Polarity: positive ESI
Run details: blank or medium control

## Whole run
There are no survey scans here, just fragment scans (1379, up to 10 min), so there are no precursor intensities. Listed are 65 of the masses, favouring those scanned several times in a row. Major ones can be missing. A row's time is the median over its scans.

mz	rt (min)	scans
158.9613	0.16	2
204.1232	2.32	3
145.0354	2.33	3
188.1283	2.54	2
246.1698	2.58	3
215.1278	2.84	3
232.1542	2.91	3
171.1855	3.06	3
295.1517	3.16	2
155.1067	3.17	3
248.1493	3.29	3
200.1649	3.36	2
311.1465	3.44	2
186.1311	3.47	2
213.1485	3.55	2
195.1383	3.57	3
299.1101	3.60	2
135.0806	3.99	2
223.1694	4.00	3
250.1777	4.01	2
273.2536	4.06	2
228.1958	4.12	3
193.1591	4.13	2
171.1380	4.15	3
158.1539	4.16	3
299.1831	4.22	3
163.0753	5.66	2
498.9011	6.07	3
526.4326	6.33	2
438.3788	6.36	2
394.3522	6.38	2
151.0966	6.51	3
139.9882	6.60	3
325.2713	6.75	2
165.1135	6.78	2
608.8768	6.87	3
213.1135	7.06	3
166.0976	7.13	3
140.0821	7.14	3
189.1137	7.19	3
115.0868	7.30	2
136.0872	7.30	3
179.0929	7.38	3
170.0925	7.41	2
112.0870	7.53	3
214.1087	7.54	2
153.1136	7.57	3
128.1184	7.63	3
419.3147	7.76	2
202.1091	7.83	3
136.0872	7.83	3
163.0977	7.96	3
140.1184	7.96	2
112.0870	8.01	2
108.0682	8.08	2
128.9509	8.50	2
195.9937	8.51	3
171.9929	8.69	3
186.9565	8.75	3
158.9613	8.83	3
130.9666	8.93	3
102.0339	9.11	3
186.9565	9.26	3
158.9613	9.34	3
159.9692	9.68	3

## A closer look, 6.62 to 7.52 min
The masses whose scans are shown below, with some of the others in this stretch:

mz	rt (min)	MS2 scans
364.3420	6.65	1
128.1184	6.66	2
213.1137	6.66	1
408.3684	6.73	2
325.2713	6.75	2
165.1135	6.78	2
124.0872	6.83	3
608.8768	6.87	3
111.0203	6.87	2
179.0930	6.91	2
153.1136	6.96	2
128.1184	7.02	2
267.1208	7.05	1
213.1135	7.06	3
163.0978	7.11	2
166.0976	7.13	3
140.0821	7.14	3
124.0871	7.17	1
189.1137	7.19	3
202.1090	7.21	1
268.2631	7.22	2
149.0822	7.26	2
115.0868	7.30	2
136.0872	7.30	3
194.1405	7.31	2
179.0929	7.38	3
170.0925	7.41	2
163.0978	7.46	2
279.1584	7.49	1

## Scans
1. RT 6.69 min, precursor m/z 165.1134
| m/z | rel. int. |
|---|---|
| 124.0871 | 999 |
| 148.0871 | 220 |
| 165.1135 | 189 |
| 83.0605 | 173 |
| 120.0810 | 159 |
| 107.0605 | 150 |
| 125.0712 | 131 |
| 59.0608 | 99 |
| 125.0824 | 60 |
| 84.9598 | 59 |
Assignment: Ion formula C8H13N4+; adduct and structure open.
Assigned peaks:
59.0608: C2H7N2+
83.0605: C4H7N2+ loss of C4H6N2
107.0605: C6H7N2+ loss of C2H6N2
124.0871: C6H10N3+ loss of C2H3N
125.0824: C5H9N4+ loss of C3H4
148.0871: C8H10N3+ loss of NH3
165.1135: C8H13N4+ precursor

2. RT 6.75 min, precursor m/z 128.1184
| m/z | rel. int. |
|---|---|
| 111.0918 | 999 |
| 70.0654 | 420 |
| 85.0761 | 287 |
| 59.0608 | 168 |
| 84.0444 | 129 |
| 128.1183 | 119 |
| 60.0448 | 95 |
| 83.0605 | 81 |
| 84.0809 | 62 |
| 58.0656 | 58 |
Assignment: Ion formula C6H14N3+; adduct and structure open.
Candidates for C6H13N3 [M+H]+, with the chance of each:
2-(2-methyl-4,5-dihydroimidazol-1-yl)ethanamine, CC1=NCCN1CCN, p=0.10
something else, p=0.90
Assigned peaks:
58.0656: C3H8N+ loss of C3H6N2
59.0608: C2H7N2+ loss of C4H7N
70.0654: C4H8N+ loss of C2H6N2
83.0605: C4H7N2+ loss of C2H7N
84.0809: C5H10N+ loss of CH4N2
85.0761: C4H9N2+ loss of C2H5N
111.0918: C6H11N2+ loss of NH3
128.1183: C6H14N3+ precursor

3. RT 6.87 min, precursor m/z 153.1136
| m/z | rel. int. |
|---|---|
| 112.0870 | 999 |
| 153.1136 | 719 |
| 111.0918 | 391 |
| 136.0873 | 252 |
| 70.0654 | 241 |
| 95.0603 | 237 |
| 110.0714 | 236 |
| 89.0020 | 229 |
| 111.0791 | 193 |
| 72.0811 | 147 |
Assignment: Ion formula C7H13N4+; adduct and structure open.
Assigned peaks:
70.0654: C4H8N+ loss of C3H5N3
72.0811: C4H10N+ loss of C3H3N3
95.0603: C5H7N2+ loss of C2H6N2
110.0714: C5H8N3+ loss of C2H5N
111.0918: C6H11N2+ loss of CH2N2
112.0870: C5H10N3+ loss of C2H3N
136.0873: C7H10N3+ loss of NH3
153.1136: C7H13N4+ precursor

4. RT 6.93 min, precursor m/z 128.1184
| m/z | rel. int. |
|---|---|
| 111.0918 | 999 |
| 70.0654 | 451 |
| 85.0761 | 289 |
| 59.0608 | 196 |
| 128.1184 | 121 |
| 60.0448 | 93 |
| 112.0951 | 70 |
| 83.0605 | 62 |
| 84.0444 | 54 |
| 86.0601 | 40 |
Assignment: Ion formula C6H14N3+; adduct and structure open.
Candidates for C6H13N3 [M+H]+, with the chance of each:
2-(2-methyl-4,5-dihydroimidazol-1-yl)ethanamine, CC1=NCCN1CCN, p=0.10
something else, p=0.90
Assigned peaks:
59.0608: C2H7N2+ loss of C4H7N
70.0654: C4H8N+ loss of C2H6N2
83.0605: C4H7N2+ loss of C2H7N
85.0761: C4H9N2+ loss of C2H5N
111.0918: C6H11N2+ loss of NH3
128.1184: C6H14N3+ precursor

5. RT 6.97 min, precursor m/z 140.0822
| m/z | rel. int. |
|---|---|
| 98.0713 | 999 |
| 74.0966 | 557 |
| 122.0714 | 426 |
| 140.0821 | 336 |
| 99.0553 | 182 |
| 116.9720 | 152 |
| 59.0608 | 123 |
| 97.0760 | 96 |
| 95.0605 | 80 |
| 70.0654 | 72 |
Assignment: Likely formula C6H9N3O ([M+H]+, ion C6H10N3O+).
Assigned peaks:
59.0608: C2H7N2+ loss of C4H3NO
70.0654: C4H8N+ loss of C2H2N2O
95.0605: C5H7N2+ loss of CH3NO
97.0760: C5H9N2+ loss of HNCO
98.0713: C4H8N3+ loss of C2H2O
99.0553: C4H7N2O+ loss of C2H3N
122.0714: C6H8N3+ loss of H2O
140.0821: C6H10N3O+ precursor

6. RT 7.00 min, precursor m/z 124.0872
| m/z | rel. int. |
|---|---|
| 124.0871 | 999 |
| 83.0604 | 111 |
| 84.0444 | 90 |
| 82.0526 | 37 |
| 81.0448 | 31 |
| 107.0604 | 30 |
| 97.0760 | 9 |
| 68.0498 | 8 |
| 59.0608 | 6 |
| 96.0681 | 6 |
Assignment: Ion formula C6H10N3+; adduct and structure open.
Assigned peaks:
59.0608: C2H7N2+ loss of C4H3N
68.0498: C4H6N+ loss of C2H4N2
81.0448: C4H5N2+ loss of C2H5N
83.0604: C4H7N2+ loss of C2H3N
97.0760: C5H9N2+ loss of HCN
107.0604: C6H7N2+ loss of NH3
124.0871: C6H10N3+ precursor

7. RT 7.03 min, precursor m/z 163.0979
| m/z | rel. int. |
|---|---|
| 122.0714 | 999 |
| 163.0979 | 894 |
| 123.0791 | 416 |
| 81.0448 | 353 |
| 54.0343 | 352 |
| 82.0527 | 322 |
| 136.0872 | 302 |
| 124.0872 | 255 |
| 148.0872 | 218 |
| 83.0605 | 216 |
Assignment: Ion formula C8H11N4+; adduct and structure open.
Assigned peaks:
54.0343: C3H4N+
81.0448: C4H5N2+ loss of C4H6N2
83.0605: C4H7N2+ loss of C4H4N2
122.0714: C6H8N3+ loss of C2H3N
123.0791: C6H9N3+•
124.0872: C6H10N3+ loss of C2HN
136.0872: C7H10N3+ loss of HCN
163.0979: C8H11N4+ precursor

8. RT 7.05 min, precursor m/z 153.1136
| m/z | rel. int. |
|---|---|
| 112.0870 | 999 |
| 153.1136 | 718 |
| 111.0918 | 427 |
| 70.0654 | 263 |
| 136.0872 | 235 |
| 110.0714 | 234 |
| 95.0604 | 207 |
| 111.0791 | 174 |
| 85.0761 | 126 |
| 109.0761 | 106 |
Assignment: Ion formula C7H13N4+; adduct and structure open.
Assigned peaks:
70.0654: C4H8N+ loss of C3H5N3
85.0761: C4H9N2+ loss of C3H4N2
95.0604: C5H7N2+ loss of C2H6N2
109.0761: C6H9N2+ loss of CH4N2
110.0714: C5H8N3+ loss of C2H5N
111.0918: C6H11N2+ loss of CH2N2
112.0870: C5H10N3+ loss of C2H3N
136.0872: C7H10N3+ loss of NH3
153.1136: C7H13N4+ precursor

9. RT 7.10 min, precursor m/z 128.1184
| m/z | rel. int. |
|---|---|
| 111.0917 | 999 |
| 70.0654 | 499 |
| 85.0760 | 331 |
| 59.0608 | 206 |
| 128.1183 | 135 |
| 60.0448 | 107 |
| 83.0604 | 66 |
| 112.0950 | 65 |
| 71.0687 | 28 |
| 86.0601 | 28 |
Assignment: Ion formula C6H14N3+; adduct and structure open.
Candidates for C6H13N3 [M+H]+, with the chance of each:
2-(2-methyl-4,5-dihydroimidazol-1-yl)ethanamine, CC1=NCCN1CCN, p=0.10
something else, p=0.90
Assigned peaks:
59.0608: C2H7N2+ loss of C4H7N
70.0654: C4H8N+ loss of C2H6N2
83.0604: C4H7N2+ loss of C2H7N
85.0760: C4H9N2+ loss of C2H5N
111.0917: C6H11N2+ loss of NH3
128.1183: C6H14N3+ precursor

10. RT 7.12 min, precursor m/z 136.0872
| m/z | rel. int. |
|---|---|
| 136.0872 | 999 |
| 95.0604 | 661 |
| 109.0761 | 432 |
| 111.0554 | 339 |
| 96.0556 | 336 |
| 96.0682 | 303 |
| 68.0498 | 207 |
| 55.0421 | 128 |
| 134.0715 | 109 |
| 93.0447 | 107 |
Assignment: Ion formula C7H10N3+; adduct and structure open.
Assigned peaks:
68.0498: C4H6N+ loss of C3H4N2
93.0447: C5H5N2+ loss of C2H5N
95.0604: C5H7N2+ loss of C2H3N
96.0556: C4H6N3+ loss of C3H4
109.0761: C6H9N2+ loss of HCN
136.0872: C7H10N3+ precursor

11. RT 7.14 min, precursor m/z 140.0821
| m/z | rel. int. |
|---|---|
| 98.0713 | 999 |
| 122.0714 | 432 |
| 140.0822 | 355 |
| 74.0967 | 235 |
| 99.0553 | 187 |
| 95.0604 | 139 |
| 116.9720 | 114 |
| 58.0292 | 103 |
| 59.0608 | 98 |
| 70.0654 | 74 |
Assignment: Likely formula C6H9N3O ([M+H]+, ion C6H10N3O+). Likely class: Organonitrogen compounds.
Assigned peaks:
58.0292: C2H4NO+ loss of C4H6N2
59.0608: C2H7N2+ loss of C4H3NO
70.0654: C4H8N+ loss of C2H2N2O
95.0604: C5H7N2+ loss of CH3NO
98.0713: C4H8N3+ loss of C2H2O
99.0553: C4H7N2O+ loss of C2H3N
122.0714: C6H8N3+ loss of H2O
140.0822: C6H10N3O+ precursor

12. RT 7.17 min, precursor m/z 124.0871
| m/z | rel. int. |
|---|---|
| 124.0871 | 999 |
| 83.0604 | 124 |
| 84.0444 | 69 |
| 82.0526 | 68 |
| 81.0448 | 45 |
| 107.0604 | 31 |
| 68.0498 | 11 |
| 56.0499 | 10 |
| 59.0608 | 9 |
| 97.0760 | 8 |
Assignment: Ion formula C6H10N3+; adduct and structure open.
Assigned peaks:
56.0499: C3H6N+ loss of C3H4N2
59.0608: C2H7N2+ loss of C4H3N
68.0498: C4H6N+ loss of C2H4N2
81.0448: C4H5N2+ loss of C2H5N
83.0604: C4H7N2+ loss of C2H3N
97.0760: C5H9N2+ loss of HCN
107.0604: C6H7N2+ loss of NH3
124.0871: C6H10N3+ precursor

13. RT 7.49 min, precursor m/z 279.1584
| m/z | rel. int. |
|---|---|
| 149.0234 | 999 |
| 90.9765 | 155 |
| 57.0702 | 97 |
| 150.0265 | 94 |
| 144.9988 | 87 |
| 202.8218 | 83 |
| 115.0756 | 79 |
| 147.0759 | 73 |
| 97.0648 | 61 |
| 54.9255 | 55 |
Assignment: [M+H]+ of C16H22O4; a weak lead is Dibutyl phthalate, CCCCOC(=O)c1ccccc1C(=O)OCCCC or something close to it.
Assigned peaks:
57.0702: C4H9+
97.0648: C6H9O+
115.0756: C6H11O2+
149.0234: C8H5O3+

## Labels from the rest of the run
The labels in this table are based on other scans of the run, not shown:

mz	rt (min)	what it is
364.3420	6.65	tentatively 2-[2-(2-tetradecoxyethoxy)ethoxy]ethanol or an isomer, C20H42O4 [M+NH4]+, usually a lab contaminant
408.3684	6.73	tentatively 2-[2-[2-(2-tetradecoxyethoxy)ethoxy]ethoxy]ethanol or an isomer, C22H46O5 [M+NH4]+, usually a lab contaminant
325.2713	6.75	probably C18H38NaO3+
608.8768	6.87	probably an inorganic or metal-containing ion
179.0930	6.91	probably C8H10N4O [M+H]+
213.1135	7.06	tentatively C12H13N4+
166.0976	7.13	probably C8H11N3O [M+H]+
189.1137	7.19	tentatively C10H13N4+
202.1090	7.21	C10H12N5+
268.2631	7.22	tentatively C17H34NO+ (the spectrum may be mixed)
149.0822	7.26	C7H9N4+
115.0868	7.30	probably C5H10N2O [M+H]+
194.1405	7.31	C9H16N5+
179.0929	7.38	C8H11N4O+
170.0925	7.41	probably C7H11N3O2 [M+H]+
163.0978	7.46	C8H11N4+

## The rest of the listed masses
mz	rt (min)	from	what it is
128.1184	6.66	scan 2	C6H14N3+
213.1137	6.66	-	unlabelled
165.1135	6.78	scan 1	C8H13N4+
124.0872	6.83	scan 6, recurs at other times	C6H10N3+ (perhaps background, or a peak's tail)
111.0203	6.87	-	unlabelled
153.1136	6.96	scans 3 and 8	C7H13N4+
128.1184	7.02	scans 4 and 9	C6H14N3+
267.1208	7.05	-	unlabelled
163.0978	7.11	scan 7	C8H11N4+
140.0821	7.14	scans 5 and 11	probably C6H9N3O [M+H]+
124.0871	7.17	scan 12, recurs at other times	C6H10N3+ (perhaps background, or a peak's tail)
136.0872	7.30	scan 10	C7H10N3+
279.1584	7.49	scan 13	tentatively Dibutyl phthalate or an isomer, C16H22O4 [M+H]+, usually a lab contaminant